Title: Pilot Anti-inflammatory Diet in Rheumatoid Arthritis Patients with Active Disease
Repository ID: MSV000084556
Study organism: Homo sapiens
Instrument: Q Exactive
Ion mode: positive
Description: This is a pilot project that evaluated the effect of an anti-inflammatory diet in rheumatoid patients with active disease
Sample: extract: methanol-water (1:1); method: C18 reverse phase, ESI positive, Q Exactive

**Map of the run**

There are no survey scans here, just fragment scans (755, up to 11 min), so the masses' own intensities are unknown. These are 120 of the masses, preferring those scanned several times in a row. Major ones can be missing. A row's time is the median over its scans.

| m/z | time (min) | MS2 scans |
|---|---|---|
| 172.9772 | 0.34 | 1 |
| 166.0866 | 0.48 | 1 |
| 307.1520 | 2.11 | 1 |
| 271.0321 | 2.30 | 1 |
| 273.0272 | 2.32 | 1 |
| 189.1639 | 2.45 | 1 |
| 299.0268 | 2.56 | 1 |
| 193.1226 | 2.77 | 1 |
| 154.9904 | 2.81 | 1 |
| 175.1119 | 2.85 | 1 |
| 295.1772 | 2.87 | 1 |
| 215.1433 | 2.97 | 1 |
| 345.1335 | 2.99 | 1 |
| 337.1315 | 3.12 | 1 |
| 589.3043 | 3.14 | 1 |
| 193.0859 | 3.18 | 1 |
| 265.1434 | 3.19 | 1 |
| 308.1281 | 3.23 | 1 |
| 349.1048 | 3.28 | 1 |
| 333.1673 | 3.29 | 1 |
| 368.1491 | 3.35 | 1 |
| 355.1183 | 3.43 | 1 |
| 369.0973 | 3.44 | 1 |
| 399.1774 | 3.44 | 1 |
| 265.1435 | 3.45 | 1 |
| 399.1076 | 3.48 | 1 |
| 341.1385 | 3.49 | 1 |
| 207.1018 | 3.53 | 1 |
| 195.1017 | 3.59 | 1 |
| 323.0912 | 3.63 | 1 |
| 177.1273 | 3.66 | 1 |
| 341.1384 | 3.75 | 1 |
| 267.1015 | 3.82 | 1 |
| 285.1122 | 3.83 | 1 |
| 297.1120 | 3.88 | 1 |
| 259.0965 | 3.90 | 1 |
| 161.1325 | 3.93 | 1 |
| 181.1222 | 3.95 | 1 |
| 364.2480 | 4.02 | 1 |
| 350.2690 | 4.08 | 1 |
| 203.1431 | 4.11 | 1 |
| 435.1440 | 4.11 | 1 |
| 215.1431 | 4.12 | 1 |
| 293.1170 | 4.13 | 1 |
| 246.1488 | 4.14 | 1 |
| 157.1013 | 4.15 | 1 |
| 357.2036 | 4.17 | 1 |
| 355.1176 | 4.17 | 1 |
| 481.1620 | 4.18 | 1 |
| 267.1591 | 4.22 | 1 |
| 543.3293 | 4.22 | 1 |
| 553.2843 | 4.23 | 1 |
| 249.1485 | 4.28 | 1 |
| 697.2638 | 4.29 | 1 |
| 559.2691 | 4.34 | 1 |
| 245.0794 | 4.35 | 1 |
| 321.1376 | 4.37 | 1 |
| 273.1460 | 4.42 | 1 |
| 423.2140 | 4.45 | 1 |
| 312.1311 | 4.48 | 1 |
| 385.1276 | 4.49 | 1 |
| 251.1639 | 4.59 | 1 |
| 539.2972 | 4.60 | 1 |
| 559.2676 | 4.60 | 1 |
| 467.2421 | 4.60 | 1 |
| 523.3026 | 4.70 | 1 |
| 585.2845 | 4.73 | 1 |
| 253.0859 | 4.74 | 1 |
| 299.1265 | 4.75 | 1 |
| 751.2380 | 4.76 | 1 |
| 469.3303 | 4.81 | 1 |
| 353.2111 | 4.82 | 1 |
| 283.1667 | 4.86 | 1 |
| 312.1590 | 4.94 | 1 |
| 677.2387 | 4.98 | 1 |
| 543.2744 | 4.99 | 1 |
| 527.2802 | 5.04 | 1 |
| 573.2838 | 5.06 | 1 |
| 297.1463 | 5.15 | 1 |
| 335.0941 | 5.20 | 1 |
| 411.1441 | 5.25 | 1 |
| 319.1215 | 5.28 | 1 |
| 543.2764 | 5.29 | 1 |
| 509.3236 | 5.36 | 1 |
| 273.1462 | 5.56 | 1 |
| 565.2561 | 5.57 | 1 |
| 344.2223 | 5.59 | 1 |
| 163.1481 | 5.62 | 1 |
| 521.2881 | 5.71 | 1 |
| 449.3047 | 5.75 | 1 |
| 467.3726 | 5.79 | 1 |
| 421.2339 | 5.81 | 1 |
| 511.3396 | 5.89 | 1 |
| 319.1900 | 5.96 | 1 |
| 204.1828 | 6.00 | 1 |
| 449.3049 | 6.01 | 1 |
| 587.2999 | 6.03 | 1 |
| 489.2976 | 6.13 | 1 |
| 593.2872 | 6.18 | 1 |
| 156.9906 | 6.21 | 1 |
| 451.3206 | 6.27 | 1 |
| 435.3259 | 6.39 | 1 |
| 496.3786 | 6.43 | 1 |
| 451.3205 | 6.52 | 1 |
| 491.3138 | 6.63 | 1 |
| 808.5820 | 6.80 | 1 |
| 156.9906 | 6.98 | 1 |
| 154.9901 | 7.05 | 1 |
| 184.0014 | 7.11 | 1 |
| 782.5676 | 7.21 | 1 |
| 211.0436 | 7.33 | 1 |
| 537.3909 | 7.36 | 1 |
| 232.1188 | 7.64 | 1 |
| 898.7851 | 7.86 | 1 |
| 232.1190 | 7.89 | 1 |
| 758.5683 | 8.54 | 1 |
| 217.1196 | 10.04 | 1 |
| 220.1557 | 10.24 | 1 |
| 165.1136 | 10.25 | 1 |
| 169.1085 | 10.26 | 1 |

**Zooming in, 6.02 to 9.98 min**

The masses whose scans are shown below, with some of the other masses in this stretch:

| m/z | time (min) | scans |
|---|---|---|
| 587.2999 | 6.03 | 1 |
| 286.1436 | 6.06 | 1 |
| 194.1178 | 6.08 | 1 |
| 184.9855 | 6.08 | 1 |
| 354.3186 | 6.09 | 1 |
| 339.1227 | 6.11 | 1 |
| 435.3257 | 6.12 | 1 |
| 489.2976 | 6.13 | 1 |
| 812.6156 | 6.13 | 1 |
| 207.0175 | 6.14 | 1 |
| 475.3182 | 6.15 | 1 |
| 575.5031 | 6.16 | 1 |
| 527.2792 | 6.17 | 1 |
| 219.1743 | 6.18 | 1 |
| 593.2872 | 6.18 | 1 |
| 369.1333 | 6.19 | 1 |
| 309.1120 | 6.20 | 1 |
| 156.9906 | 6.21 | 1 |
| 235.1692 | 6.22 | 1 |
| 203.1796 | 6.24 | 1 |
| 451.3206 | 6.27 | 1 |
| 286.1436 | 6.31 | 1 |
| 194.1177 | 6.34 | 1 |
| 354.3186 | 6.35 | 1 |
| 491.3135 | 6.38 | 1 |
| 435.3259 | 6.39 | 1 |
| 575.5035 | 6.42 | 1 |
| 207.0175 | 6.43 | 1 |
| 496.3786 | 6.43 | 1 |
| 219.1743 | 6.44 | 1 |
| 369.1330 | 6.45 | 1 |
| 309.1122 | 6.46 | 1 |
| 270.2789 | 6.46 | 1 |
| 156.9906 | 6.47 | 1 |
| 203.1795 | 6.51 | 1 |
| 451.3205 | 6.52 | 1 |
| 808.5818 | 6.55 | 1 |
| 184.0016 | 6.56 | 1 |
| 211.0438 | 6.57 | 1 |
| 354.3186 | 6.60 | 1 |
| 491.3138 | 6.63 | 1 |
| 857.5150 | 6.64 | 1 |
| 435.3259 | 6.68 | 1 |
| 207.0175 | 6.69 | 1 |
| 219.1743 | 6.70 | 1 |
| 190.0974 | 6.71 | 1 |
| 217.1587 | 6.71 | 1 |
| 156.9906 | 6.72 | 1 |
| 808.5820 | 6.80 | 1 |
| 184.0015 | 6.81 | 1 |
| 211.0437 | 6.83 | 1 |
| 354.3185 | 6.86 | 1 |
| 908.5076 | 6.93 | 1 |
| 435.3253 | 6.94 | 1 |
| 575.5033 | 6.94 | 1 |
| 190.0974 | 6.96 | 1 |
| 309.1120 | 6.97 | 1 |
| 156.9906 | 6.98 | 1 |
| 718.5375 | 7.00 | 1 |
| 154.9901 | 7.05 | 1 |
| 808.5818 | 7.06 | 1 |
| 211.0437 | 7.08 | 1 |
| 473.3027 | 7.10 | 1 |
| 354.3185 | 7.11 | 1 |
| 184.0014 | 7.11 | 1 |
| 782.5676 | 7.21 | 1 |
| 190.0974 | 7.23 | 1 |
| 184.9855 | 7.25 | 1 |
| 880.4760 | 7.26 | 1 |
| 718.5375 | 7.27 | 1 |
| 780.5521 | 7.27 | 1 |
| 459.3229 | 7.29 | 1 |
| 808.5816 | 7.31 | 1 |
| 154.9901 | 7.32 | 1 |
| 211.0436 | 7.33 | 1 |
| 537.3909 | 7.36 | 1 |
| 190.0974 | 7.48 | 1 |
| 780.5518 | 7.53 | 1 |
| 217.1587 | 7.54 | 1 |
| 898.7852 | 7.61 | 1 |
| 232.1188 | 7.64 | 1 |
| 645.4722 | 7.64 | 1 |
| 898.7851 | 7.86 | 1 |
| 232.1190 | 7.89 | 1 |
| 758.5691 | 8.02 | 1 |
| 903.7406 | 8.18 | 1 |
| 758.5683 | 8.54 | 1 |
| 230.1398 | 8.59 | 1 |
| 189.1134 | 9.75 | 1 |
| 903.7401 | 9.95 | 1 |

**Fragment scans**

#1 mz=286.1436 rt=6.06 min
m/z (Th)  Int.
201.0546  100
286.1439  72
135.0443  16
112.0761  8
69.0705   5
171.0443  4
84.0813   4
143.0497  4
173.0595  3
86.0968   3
C17H19NO3, seen as [M+H]+. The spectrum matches Piperine, O=C(C=CC=Cc1ccc2c(c1)OCO2)N1CCCCC1 (MSI level 2). Compound class: Alkaloids and derivatives.
Peaks:
- 84.0813: C5H10N+ tetrahydropyridinium (piperidine type)
- 86.0968: C5H12N+
- 112.0761: C6H10NO+
- 135.0443: C8H7O2+
- 143.0497: C10H7O+
- 171.0443: C11H7O2+
- 173.0595: C11H9O2+
- 201.0546: C12H9O3+
- 286.1439: precursor

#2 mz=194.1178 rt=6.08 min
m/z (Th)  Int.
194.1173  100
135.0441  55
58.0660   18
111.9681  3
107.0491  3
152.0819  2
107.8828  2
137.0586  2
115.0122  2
Tentatively (4-carboxyphenyl)methyl-trimethylazanium, C[N+](C)(C)Cc1ccc(C(=O)O)cc1 (C11H16NO2, [M]+).
Peaks:
- 58.0660: C3H8N+
- 107.0491: C7H7O+
- 135.0441: C8H7O2+
- 194.1173: precursor
Possible structures for C11H16NO2 [M]+ (probability):
- (4-carboxyphenyl)methyl-trimethylazanium, C[N+](C)(C)Cc1ccc(C(=O)O)cc1: 0.58
- (3-carboxyphenyl)methyl-trimethylazanium, C[N+](C)(C)Cc1cccc(C(=O)O)c1: 0.06
- other: 0.36

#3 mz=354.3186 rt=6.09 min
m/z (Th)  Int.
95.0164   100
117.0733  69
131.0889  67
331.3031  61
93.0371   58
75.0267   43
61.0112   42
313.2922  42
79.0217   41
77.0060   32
Formula: undetermined. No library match.

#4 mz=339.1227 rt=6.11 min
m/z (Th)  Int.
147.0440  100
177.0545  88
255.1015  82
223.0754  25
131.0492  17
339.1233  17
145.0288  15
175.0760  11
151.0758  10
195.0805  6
[M+H]+ of Demethoxycurcumin (C20H18O5); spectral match. COc1cc(C=CC(=O)CC(=O)C=Cc2ccc(O)cc2)ccc1O. Compound class: Phenylpropanoids and polyketides > Diarylheptanoids.
Peaks:
- 131.0492: C9H7O+
- 145.0288: C9H5O2+
- 147.0440: C9H7O2+ coumaroyl acylium
- 151.0758: C9H11O2+
- 175.0760: C11H11O2+
- 177.0545: C10H9O3+ feruloyl acylium
- 195.0805: C14H11O+
- 223.0754: C15H11O2+
- 255.1015: C16H15O3+
- 339.1233: precursor

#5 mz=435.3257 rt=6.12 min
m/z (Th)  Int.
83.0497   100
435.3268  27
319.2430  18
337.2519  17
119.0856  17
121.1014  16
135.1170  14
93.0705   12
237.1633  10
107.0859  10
The ion is C30H43O2+.
Peaks:
- 83.0497: C5H7O+
- 93.0705: C7H9+
- 107.0859: C8H11+
- 119.0856: C9H11+
- 121.1014: C9H13+
- 135.1170: C10H15+
- 237.1633: C18H21+
- 319.2430: C24H31+
- 337.2519: C24H33O+
- 435.3268: precursor

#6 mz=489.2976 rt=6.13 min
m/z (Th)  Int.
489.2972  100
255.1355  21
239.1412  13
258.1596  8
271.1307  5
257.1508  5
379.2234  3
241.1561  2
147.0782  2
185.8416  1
Ion formula probably C30H42NaO4+.
Peaks:
- 147.0782: C8H12NaO+
- 239.1412: C15H20NaO+
- 241.1561: C15H22NaO+
- 255.1355: C15H20NaO2+
- 257.1508: C15H22NaO2+
- 258.1596: C15H23NaO2+•
- 271.1307: C15H20NaO3+
- 489.2972: precursor

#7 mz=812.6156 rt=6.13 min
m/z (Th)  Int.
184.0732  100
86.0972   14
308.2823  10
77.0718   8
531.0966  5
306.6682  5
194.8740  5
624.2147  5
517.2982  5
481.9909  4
Fragments are those of a phosphatidylcholine. Mass fits PC 38:3, C46H86NO8P, as [M+H]+.
Peaks:
- 86.0972: C5H12N+
- 184.0732: C5H15NO4P+

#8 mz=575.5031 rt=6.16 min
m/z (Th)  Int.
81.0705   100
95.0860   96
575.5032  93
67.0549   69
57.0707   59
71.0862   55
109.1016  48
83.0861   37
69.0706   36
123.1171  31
Ion C37H67O4+, likely [M+H-H2O]+ of C37H68O5; structure open. Likely class: Glycerolipids.
Peaks:
- 57.0707: C4H9+
- 67.0549: C5H7+
- 69.0706: C5H9+
- 71.0862: C5H11+
- 81.0705: C6H9+
- 83.0861: C6H11+
- 95.0860: C7H11+
- 109.1016: C8H13+
- 123.1171: C9H15+
- 575.5032: precursor

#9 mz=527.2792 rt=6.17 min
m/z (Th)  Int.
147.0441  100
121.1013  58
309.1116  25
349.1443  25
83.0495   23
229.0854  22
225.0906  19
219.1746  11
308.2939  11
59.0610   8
Ion C34H39O5+, likely [M+H]+ of C34H38O5; structure open. Likely class: Diarylheptanoids.
Peaks:
- 83.0495: C5H7O+
- 121.1013: C9H13+
- 147.0441: C9H7O2+
- 219.1746: C15H23O+
- 225.0906: C15H13O2+
- 229.0854: C14H13O3+
- 309.1116: C19H17O4+
- 349.1443: C22H21O4+

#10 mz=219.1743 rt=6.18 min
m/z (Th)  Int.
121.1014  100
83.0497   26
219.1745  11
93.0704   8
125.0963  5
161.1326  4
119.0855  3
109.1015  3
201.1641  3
The ion is C15H23O+. Likely class: Prenol lipids.
Peaks:
- 83.0497: C5H7O+
- 93.0704: C7H9+
- 121.1014: C9H13+
- 125.0963: C8H13O+
- 219.1745: precursor

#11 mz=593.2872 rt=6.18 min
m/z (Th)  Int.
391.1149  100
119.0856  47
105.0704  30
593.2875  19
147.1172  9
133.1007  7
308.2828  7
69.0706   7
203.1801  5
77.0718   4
Small ions: 147.1172 C11H15+, 119.0856 C9H11+, 105.0704 C8H9+, 69.0706 C5H9+. Formula: undetermined. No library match.

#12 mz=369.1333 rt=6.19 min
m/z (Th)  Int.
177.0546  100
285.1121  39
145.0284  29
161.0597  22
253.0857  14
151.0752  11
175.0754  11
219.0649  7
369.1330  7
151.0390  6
[M+H]+ of curcumin (C21H20O6); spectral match. COc1cc(C=CC(=O)CC(=O)C=Cc2ccc(O)c(OC)c2)ccc1O The spectrum does not separate it from COc1cc(C=CC(=O)C=C(O)C=Cc2ccc(O)c(OC)c2)ccc1O. Compound class: Phenylpropanoids and polyketides / Diarylheptanoids.
Peaks:
- 145.0284: C9H5O2+
- 151.0390: C8H7O3+
- 151.0752: C9H11O2+
- 161.0597: C10H9O2+
- 175.0754: C11H11O2+
- 177.0546: C10H9O3+
- 219.0649: C12H11O4+
- 253.0857: C16H13O3+
- 285.1121: C17H17O4+
- 369.1330: precursor

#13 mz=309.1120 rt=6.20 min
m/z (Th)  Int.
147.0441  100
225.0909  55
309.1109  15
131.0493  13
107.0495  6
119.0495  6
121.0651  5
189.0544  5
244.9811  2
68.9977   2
C19H16O4, seen as [M+H]+. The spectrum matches Bisdemethoxycurcumin, O=C(C=Cc1ccc(O)cc1)CC(=O)C=Cc1ccc(O)cc1 (MSI level 2). Could also be 5-hydroxy-1,7-bis(4-hydroxyphenyl)hepta-1,4,6-trien-3-one (O=C(C=Cc1ccc(O)cc1)C=C(O)C=Cc1ccc(O)cc1). Belongs to Phenylpropanoids and polyketides / Diarylheptanoids.
Peaks:
- 68.9977: C3HO2+
- 107.0495: C7H7O+
- 119.0495: C8H7O+
- 121.0651: C8H9O+
- 131.0493: C9H7O+
- 147.0441: C9H7O2+
- 189.0544: C11H9O3+
- 225.0909: C15H13O2+
- 309.1109: precursor

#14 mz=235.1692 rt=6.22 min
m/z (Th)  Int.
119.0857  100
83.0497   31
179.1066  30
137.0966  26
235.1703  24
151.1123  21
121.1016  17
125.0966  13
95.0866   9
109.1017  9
The ion is C15H23O2+. Likely class: Prenol lipids.
Peaks:
- 83.0497: C5H7O+
- 95.0866: C7H11+
- 109.1017: C8H13+
- 119.0857: C9H11+
- 121.1016: C9H13+
- 125.0966: C8H13O+
- 137.0966: C9H13O+
- 151.1123: C10H15O+
- 179.1066: C11H15O2+
- 235.1703: precursor

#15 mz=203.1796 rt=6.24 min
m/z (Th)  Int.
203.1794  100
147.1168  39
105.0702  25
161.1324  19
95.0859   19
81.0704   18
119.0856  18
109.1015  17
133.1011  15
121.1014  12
The ion is C15H23+.
Peaks:
- 81.0704: C6H9+
- 95.0859: C7H11+
- 105.0702: C8H9+
- 109.1015: C8H13+
- 119.0856: C9H11+
- 121.1014: C9H13+
- 133.1011: C10H13+
- 147.1168: C11H15+
- 161.1324: C12H17+
- 203.1794: precursor

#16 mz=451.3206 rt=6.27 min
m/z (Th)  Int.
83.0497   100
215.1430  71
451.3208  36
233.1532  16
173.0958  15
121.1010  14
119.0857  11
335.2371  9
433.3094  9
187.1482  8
The ion is C30H43O3+.
Peaks:
- 83.0497: C5H7O+
- 119.0857: C9H11+
- 121.1010: C9H13+
- 173.0958: C12H13O+
- 187.1482: C14H19+
- 215.1430: C15H19O+
- 233.1532: C15H21O2+
- 335.2371: C24H31O+
- 433.3094: C30H41O2+
- 451.3208: precursor

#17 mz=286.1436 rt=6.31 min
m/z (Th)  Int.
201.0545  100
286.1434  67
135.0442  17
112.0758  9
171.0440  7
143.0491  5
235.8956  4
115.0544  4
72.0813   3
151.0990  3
C17H19NO3, seen as [M+H]+. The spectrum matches Piperine, O=C(C=CC=Cc1ccc2c(c1)OCO2)N1CCCCC1 (MSI level 2). (Alkaloids and derivatives).
Peaks:
- 112.0758: C6H10NO+
- 115.0544: C9H7+
- 135.0442: C8H7O2+
- 143.0491: C10H7O+
- 171.0440: C11H7O2+
- 201.0545: C12H9O3+
- 286.1434: precursor

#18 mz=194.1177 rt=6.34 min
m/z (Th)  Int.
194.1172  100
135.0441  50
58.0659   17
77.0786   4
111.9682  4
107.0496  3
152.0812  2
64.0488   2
Tentatively (4-carboxyphenyl)methyl-trimethylazanium, C[N+](C)(C)Cc1ccc(C(=O)O)cc1 (C11H16NO2, [M]+).
Peaks:
- 58.0659: C3H8N+
- 107.0496: C7H7O+
- 135.0441: C8H7O2+
- 194.1172: precursor
Possible structures for C11H16NO2 [M]+ (probability):
- (4-carboxyphenyl)methyl-trimethylazanium, C[N+](C)(C)Cc1ccc(C(=O)O)cc1: 0.58
- (3-carboxyphenyl)methyl-trimethylazanium, C[N+](C)(C)Cc1cccc(C(=O)O)c1: 0.06
- other: 0.36

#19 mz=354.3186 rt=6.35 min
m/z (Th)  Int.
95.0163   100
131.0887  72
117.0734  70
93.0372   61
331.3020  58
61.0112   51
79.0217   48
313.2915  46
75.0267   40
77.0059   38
Formula: undetermined. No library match.

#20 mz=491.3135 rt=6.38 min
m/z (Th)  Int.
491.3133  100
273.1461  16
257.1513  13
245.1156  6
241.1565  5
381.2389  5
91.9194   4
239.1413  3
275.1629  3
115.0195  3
Ion formula probably C30H44NaO4+.
Peaks:
- 239.1413: C15H20NaO+
- 241.1565: C15H22NaO+
- 245.1156: C13H18NaO3+
- 257.1513: C15H22NaO2+
- 273.1461: C15H22NaO3+
- 275.1629: C15H24NaO3+
- 491.3133: precursor

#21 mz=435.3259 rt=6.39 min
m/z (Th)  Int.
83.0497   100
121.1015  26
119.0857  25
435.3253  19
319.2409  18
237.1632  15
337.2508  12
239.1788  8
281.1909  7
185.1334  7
The ion is C30H43O2+.
Peaks:
- 83.0497: C5H7O+
- 119.0857: C9H11+
- 121.1015: C9H13+
- 185.1334: C14H17+
- 237.1632: C18H21+
- 281.1909: C20H25O+
- 435.3253: precursor

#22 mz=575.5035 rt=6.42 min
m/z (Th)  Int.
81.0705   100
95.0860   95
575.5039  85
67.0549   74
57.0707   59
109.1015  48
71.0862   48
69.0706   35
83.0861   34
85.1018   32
Ion C37H67O4+, likely [M+H-H2O]+ of C37H68O5; structure open. Likely class: Glycerolipids.
Peaks:
- 57.0707: C4H9+
- 67.0549: C5H7+
- 69.0706: C5H9+
- 71.0862: C5H11+
- 81.0705: C6H9+
- 83.0861: C6H11+
- 85.1018: C6H13+
- 95.0860: C7H11+
- 109.1015: C8H13+
- 575.5039: precursor

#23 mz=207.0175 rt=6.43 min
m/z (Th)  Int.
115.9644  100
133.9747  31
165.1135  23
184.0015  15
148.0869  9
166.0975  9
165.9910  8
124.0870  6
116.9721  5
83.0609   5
Formula: undetermined. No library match.

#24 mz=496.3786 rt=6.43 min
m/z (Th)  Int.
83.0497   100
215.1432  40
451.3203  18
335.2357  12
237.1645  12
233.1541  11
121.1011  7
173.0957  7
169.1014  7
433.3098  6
Losses from the precursor: C2H7N to 451.3203. Ranked ion formulas (unconfirmed): C32H50NO3+ 0.86. If C32H50NO3+: assigned ions: 451.3203 C30H43O3+, 433.3098 C30H41O2+, 237.1645 C18H21+, 233.1541 C15H21O2+, 215.1432 C15H19O+, 173.0957 C12H13O+, 169.1014 C13H13+, 121.1011 C9H13+, 83.0497 C5H7O+. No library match.

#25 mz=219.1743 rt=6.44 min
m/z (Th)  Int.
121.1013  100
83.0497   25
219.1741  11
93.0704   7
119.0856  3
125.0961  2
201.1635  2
The ion is C15H23O+. Likely class: Prenol lipids.
Peaks:
- 83.0497: C5H7O+
- 93.0704: C7H9+
- 121.1013: C9H13+
- 219.1741: precursor

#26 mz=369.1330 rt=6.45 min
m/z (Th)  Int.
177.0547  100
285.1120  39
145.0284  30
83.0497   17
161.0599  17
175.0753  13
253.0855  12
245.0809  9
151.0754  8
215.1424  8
Putatively curcumin (C21H20O6, [M+H]+): O(C)c1cc(C=CC(=O)CC(=O)C=Cc2ccc(O)c(OC)c2)ccc1O Ambiguous: COc1cc(C=CC(=O)C=C(O)C=Cc2ccc(O)c(OC)c2)ccc1O fits too. Compound class: Phenylpropanoids and polyketides / Diarylheptanoids.
Peaks:
- 145.0284: C9H5O2+
- 151.0754: C9H11O2+
- 161.0599: C10H9O2+
- 175.0753: C11H11O2+
- 177.0547: C10H9O3+
- 245.0809: C14H13O4+
- 253.0855: C16H13O3+
- 285.1120: C17H17O4+

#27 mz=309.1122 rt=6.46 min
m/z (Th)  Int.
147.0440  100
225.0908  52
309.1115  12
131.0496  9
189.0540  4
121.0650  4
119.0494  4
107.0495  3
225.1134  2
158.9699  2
[M+H]+ of Bisdemethoxycurcumin (C19H16O4); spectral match. O=C(C=Cc1ccc(O)cc1)CC(=O)C=Cc1ccc(O)cc1 Could also be 5-hydroxy-1,7-bis(4-hydroxyphenyl)hepta-1,4,6-trien-3-one (O=C(C=Cc1ccc(O)cc1)C=C(O)C=Cc1ccc(O)cc1). Belongs to Diarylheptanoids.
Peaks:
- 107.0495: C7H7O+
- 119.0494: C8H7O+
- 121.0650: C8H9O+
- 131.0496: C9H7O+
- 147.0440: C9H7O2+
- 189.0540: C11H9O3+
- 225.0908: C15H13O2+
- 309.1115: precursor

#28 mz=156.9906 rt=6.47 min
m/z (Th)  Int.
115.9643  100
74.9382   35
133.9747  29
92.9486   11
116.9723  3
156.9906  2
Likely inorganic or metal-containing ion.

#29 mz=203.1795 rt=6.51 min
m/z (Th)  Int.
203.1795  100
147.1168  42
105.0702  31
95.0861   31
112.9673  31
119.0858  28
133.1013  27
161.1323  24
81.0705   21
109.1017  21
The ion is C15H23+.
Peaks:
- 81.0705: C6H9+
- 95.0861: C7H11+
- 105.0702: C8H9+
- 109.1017: C8H13+
- 119.0858: C9H11+
- 133.1013: C10H13+
- 147.1168: C11H15+
- 161.1323: C12H17+
- 203.1795: precursor

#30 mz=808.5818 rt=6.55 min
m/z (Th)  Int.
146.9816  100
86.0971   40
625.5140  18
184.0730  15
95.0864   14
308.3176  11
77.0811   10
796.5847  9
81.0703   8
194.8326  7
Ion C44H84NNaO8P+, likely [M+Na]+ of C44H84NO8P; structure open. Likely class: Glycerophospholipids.
Peaks:
- 81.0703: C6H9+
- 86.0971: C5H12N+
- 95.0864: C7H11+
- 146.9816: C2H5NaO4P+

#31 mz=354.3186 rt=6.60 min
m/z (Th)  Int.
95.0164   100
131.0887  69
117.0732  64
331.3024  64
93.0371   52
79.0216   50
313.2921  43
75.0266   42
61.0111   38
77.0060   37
Formula: undetermined. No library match.

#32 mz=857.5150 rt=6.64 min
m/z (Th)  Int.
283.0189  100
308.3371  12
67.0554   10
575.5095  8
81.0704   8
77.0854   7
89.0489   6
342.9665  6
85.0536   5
Probably PI 34:2, C43H79O13P, as [M+Na]+.
Peaks:
- 81.0704: C6H9+
- 283.0189: C6H13NaO9P+
- 342.9665: C6H9NaO13P+

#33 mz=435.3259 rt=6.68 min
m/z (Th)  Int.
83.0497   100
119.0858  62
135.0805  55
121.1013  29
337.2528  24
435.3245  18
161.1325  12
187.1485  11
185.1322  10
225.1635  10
The ion is C30H43O2+.
Peaks:
- 83.0497: C5H7O+
- 119.0858: C9H11+
- 121.1013: C9H13+
- 135.0805: C9H11O+
- 161.1325: C12H17+
- 185.1322: C14H17+
- 187.1485: C14H19+
- 225.1635: C17H21+
- 337.2528: C24H33O+
- 435.3245: precursor

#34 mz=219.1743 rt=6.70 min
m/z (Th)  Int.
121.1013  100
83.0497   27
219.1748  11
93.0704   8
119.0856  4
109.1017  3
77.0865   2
The ion is C15H23O+. Likely class: Prenol lipids.
Peaks:
- 83.0497: C5H7O+
- 93.0704: C7H9+
- 121.1013: C9H13+
- 219.1748: precursor

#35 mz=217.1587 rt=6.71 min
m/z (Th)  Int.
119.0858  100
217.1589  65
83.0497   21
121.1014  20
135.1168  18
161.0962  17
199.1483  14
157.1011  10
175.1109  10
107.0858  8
The ion is C15H21O+. Likely class: Prenol lipids.
Peaks:
- 83.0497: C5H7O+
- 107.0858: C8H11+
- 119.0858: C9H11+
- 121.1014: C9H13+
- 135.1168: C10H15+
- 157.1011: C12H13+
- 161.0962: C11H13O+
- 199.1483: C15H19+
- 217.1589: precursor

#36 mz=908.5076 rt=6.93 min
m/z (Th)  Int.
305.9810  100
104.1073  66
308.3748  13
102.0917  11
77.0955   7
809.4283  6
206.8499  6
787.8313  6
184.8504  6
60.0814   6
Small ions: 104.1073 C5H14NO+, 102.0917 C5H12NO+, 60.0814 C3H10N+. Often a marker: 104.1073 (choline); isomers are possible. Formula: undetermined. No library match.

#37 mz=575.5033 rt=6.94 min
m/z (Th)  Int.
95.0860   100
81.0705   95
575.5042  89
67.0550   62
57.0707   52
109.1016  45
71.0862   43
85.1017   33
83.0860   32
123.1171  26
Ion C37H67O4+, likely [M+H-H2O]+ of C37H68O5; structure open. Likely class: Glycerolipids.
Peaks:
- 57.0707: C4H9+
- 67.0550: C5H7+
- 71.0862: C5H11+
- 81.0705: C6H9+
- 83.0860: C6H11+
- 85.1017: C6H13+
- 95.0860: C7H11+
- 109.1016: C8H13+
- 123.1171: C9H15+
- 575.5042: precursor

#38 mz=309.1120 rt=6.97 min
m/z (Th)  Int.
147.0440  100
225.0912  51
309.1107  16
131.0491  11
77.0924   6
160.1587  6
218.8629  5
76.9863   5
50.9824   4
[M+H]+ of C19H16O4, probably Bisdemethoxycurcumin, O=C(C=Cc1ccc(O)cc1)CC(=O)C=Cc1ccc(O)cc1. Likely class: Diarylheptanoids.
Peaks:
- 131.0491: C9H7O+
- 147.0440: C9H7O2+ coumaroyl acylium
- 225.0912: C15H13O2+
- 309.1107: precursor
Possible structures for C19H16O4 [M+H]+ (probability):
- Bisdemethoxycurcumin, O=C(C=Cc1ccc(O)cc1)CC(=O)C=Cc1ccc(O)cc1: 0.79
- other: 0.21

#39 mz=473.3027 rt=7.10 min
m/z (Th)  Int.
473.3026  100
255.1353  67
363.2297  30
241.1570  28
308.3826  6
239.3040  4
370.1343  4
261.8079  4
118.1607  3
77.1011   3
Ranked ion formulas (unconfirmed): C25H46O6P+ 0.66. The first would be C25H45O6P as [M+H]+. If C25H46O6P+: fragments: 363.2297 C18H36O5P+, 255.1353 C10H24O5P+, 241.1570 C10H26O4P+. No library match.

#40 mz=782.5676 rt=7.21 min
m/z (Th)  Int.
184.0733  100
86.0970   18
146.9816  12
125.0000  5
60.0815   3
The ion is C42H82NNaO8P+. Likely class: Glycerophospholipids.
Peaks:
- 86.0970: C5H12N+
- 146.9816: C2H5NaO4P+

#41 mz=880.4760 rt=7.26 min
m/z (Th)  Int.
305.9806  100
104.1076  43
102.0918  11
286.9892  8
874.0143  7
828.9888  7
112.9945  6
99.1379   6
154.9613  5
Small ions: 104.1076 C5H14NO+, 102.0918 C5H12NO+. Often a marker: 104.1076 (choline); isomers are possible. Formula: undetermined. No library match.

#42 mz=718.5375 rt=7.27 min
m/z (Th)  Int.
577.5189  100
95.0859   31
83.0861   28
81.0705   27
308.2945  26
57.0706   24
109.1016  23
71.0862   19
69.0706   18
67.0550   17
PE 34:1, C39H76NO8P, [M+H]+; phosphatidylethanolamine by its class-specific fragments.
Peaks:
- 57.0706: C4H9+
- 67.0550: C5H7+
- 69.0706: C5H9+
- 71.0862: C5H11+
- 81.0705: C6H9+
- 83.0861: C6H11+
- 95.0859: C7H11+
- 109.1016: C8H13+
- 308.2945: C20H38NO+
- 577.5189: C37H69O4+

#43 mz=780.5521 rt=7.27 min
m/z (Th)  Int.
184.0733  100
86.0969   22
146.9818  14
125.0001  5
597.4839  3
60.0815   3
Probably PC 36:5, C44H78NO8P, as [M+H]+.
Peaks:
- 86.0969: C5H12N+
- 125.0001: C2H6O4P+
- 184.0733: C5H15NO4P+

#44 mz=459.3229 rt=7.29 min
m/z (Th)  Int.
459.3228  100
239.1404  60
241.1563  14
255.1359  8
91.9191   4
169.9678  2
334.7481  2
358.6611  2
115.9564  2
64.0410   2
Ion formula probably C30H44NaO2+. This ion alone may not settle the call.
Peaks:
- 239.1404: C15H20NaO+
- 241.1563: C15H22NaO+
- 255.1359: C15H20NaO2+
- 459.3228: precursor

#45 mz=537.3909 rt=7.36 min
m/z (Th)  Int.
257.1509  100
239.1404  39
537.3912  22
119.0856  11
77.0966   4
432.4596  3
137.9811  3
Small ions: 119.0856 C9H11+. Ranked ion formulas (unconfirmed): C28H58O7P+ 0.42; C30H53N2O6+ 0.10. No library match.

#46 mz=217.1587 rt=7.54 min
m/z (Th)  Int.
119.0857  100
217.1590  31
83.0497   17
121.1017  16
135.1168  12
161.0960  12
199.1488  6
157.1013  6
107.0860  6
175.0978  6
The ion is C15H21O+. Likely class: Prenol lipids.
Peaks:
- 83.0497: C5H7O+
- 107.0860: C8H11+
- 119.0857: C9H11+
- 121.1017: C9H13+
- 135.1168: C10H15+
- 157.1013: C12H13+
- 161.0960: C11H13O+
- 199.1488: C15H19+
- 217.1590: precursor

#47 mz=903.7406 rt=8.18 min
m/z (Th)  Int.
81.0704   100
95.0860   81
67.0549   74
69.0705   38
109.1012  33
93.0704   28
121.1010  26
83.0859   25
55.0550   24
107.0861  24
Ion C57H100NaO6+, likely [M+Na]+ of C57H100O6; structure open. Likely class: Glycerolipids.
Peaks:
- 55.0550: C4H7+
- 67.0549: C5H7+
- 69.0705: C5H9+
- 81.0704: C6H9+
- 83.0859: C6H11+
- 93.0704: C7H9+
- 95.0860: C7H11+
- 107.0861: C8H11+
- 109.1012: C8H13+
- 121.1010: C9H13+

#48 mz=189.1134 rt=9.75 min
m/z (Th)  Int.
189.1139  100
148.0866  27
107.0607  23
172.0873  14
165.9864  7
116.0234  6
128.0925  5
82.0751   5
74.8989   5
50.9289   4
The ion is C10H13N4+. A better scan would help confirm this.
Peaks:
- 107.0607: C6H7N2+
- 148.0866: C8H10N3+
- 172.0873: C10H10N3+
- 189.1139: precursor

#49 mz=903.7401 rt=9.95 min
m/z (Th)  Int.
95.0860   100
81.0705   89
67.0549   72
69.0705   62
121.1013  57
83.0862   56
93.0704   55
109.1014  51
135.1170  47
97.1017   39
Ion C57H100NaO6+, likely [M+Na]+ of C57H100O6; structure open. Likely class: Glycerolipids.
Peaks:
- 67.0549: C5H7+
- 69.0705: C5H9+
- 81.0705: C6H9+
- 83.0862: C6H11+
- 93.0704: C7H9+
- 95.0860: C7H11+
- 97.1017: C7H13+
- 109.1014: C8H13+
- 121.1013: C9H13+
- 135.1170: C10H15+

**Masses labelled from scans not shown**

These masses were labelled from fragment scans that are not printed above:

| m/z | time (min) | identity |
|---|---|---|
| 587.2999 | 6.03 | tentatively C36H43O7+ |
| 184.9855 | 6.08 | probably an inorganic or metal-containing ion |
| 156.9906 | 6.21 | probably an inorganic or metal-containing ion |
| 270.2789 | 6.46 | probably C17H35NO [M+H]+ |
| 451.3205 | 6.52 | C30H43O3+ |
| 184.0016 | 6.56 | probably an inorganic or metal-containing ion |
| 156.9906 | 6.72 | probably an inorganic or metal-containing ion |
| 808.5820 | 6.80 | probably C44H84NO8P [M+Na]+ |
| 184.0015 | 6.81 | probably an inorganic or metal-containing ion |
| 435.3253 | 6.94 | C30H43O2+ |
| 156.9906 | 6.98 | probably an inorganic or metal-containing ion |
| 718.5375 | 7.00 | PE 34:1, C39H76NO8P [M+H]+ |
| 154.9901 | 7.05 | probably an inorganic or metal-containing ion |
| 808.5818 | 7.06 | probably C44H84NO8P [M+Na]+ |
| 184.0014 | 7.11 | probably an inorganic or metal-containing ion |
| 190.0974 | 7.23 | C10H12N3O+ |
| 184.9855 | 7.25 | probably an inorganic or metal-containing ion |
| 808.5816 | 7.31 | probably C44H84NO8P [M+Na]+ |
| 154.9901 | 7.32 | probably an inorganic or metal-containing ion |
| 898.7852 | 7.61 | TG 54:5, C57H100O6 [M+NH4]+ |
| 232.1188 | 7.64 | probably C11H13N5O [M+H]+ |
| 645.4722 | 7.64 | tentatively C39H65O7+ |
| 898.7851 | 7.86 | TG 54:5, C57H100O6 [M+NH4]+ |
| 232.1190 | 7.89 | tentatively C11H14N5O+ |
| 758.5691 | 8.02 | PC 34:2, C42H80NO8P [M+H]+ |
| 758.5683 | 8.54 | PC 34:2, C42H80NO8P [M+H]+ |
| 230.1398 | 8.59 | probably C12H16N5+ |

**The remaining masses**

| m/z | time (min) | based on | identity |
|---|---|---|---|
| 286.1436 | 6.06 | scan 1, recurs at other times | putatively Piperine, C17H19NO3 [M+H]+ (perhaps background, or a peak's tail) |
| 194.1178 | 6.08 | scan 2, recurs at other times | tentatively (4-carboxyphenyl)methyl-trimethylazanium, C11H16NO2 [M]+, usually a lab contaminant (perhaps background, or a peak's tail) |
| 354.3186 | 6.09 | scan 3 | no label |
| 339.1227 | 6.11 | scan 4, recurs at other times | putatively Demethoxycurcumin, C20H18O5 [M+H]+ (perhaps background, or a peak's tail) |
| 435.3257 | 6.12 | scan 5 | C30H43O2+ |
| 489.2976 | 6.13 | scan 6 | tentatively C30H42NaO4+ |
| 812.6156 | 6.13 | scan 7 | PC 38:3, C46H86NO8P [M+H]+ |
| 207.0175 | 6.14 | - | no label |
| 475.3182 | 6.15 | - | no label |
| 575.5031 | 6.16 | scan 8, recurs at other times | probably C37H68O5 [M+H-H2O]+ (perhaps background, or a peak's tail) |
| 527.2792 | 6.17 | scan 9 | probably C34H38O5 [M+H]+ |
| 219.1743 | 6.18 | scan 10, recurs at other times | C15H23O+ (perhaps background, or a peak's tail) |
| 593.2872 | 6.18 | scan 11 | no label |
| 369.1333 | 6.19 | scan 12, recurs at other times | putatively curcumin or an isomer, C21H20O6 [M+H]+ (perhaps background, or a peak's tail) |
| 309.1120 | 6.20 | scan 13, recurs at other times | putatively Bisdemethoxycurcumin or an isomer, C19H16O4 [M+H]+ (perhaps background, or a peak's tail) |
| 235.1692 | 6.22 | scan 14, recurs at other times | C15H23O2+ (perhaps background, or a peak's tail) |
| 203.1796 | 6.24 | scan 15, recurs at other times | C15H23+ (perhaps background, or a peak's tail) |
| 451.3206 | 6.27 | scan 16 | C30H43O3+ |
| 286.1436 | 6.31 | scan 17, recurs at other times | putatively Piperine, C17H19NO3 [M+H]+ (perhaps background, or a peak's tail) |
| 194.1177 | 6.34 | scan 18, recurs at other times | tentatively (4-carboxyphenyl)methyl-trimethylazanium, C11H16NO2 [M]+, usually a lab contaminant (perhaps background, or a peak's tail) |
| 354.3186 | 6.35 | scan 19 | no label |
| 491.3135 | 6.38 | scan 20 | tentatively C30H44NaO4+ |
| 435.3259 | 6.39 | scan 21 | C30H43O2+ |
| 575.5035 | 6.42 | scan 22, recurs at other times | probably C37H68O5 [M+H-H2O]+ (perhaps background, or a peak's tail) |
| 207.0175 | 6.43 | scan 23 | no label |
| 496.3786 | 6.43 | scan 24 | no label |
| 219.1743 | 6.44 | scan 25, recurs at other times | C15H23O+ (perhaps background, or a peak's tail) |
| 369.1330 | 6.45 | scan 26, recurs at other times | putatively curcumin or an isomer, C21H20O6 [M+H]+ (perhaps background, or a peak's tail) |
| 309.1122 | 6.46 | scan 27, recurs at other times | putatively Bisdemethoxycurcumin or an isomer, C19H16O4 [M+H]+ (perhaps background, or a peak's tail) |
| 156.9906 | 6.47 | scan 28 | probably an inorganic or metal-containing ion |
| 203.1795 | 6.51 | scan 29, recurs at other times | C15H23+ (perhaps background, or a peak's tail) |
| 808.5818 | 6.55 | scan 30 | probably C44H84NO8P [M+Na]+ |
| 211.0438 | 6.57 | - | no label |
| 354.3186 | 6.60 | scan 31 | no label |
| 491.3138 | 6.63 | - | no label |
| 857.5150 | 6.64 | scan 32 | likely PI 34:2, C43H79O13P [M+Na]+ |
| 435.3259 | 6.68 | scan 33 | C30H43O2+ |
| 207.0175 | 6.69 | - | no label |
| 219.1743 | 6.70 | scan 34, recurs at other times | C15H23O+ (perhaps background, or a peak's tail) |
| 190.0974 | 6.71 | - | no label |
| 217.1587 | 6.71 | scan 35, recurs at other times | C15H21O+ (perhaps background, or a peak's tail) |
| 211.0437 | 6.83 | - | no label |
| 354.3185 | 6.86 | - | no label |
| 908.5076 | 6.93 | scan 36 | no label |
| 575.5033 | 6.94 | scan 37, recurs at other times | probably C37H68O5 [M+H-H2O]+ (perhaps background, or a peak's tail) |
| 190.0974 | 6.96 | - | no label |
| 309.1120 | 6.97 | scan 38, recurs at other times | likely Bisdemethoxycurcumin, C19H16O4 [M+H]+ (perhaps background, or a peak's tail) |
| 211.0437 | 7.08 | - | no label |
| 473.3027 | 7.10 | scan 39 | no label |
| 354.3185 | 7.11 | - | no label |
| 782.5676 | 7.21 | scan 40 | C42H82NNaO8P+ |
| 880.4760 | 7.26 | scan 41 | no label |
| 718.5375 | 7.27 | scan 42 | PE 34:1, C39H76NO8P [M+H]+ |
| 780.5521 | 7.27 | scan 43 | likely PC 36:5, C44H78NO8P [M+H]+ |
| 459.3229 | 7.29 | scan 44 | tentatively C30H44NaO2+ |
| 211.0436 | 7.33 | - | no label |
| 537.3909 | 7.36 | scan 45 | no label |
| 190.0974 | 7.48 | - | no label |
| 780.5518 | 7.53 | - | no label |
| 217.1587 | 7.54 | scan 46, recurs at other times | C15H21O+ (perhaps background, or a peak's tail) |
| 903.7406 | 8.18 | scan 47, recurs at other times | probably C57H100O6 [M+Na]+ (perhaps background, or a peak's tail) |
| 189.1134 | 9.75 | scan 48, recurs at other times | probably C10H13N4+ (perhaps background, or a peak's tail) |
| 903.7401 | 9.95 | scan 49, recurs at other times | probably C57H100O6 [M+Na]+ (perhaps background, or a peak's tail) |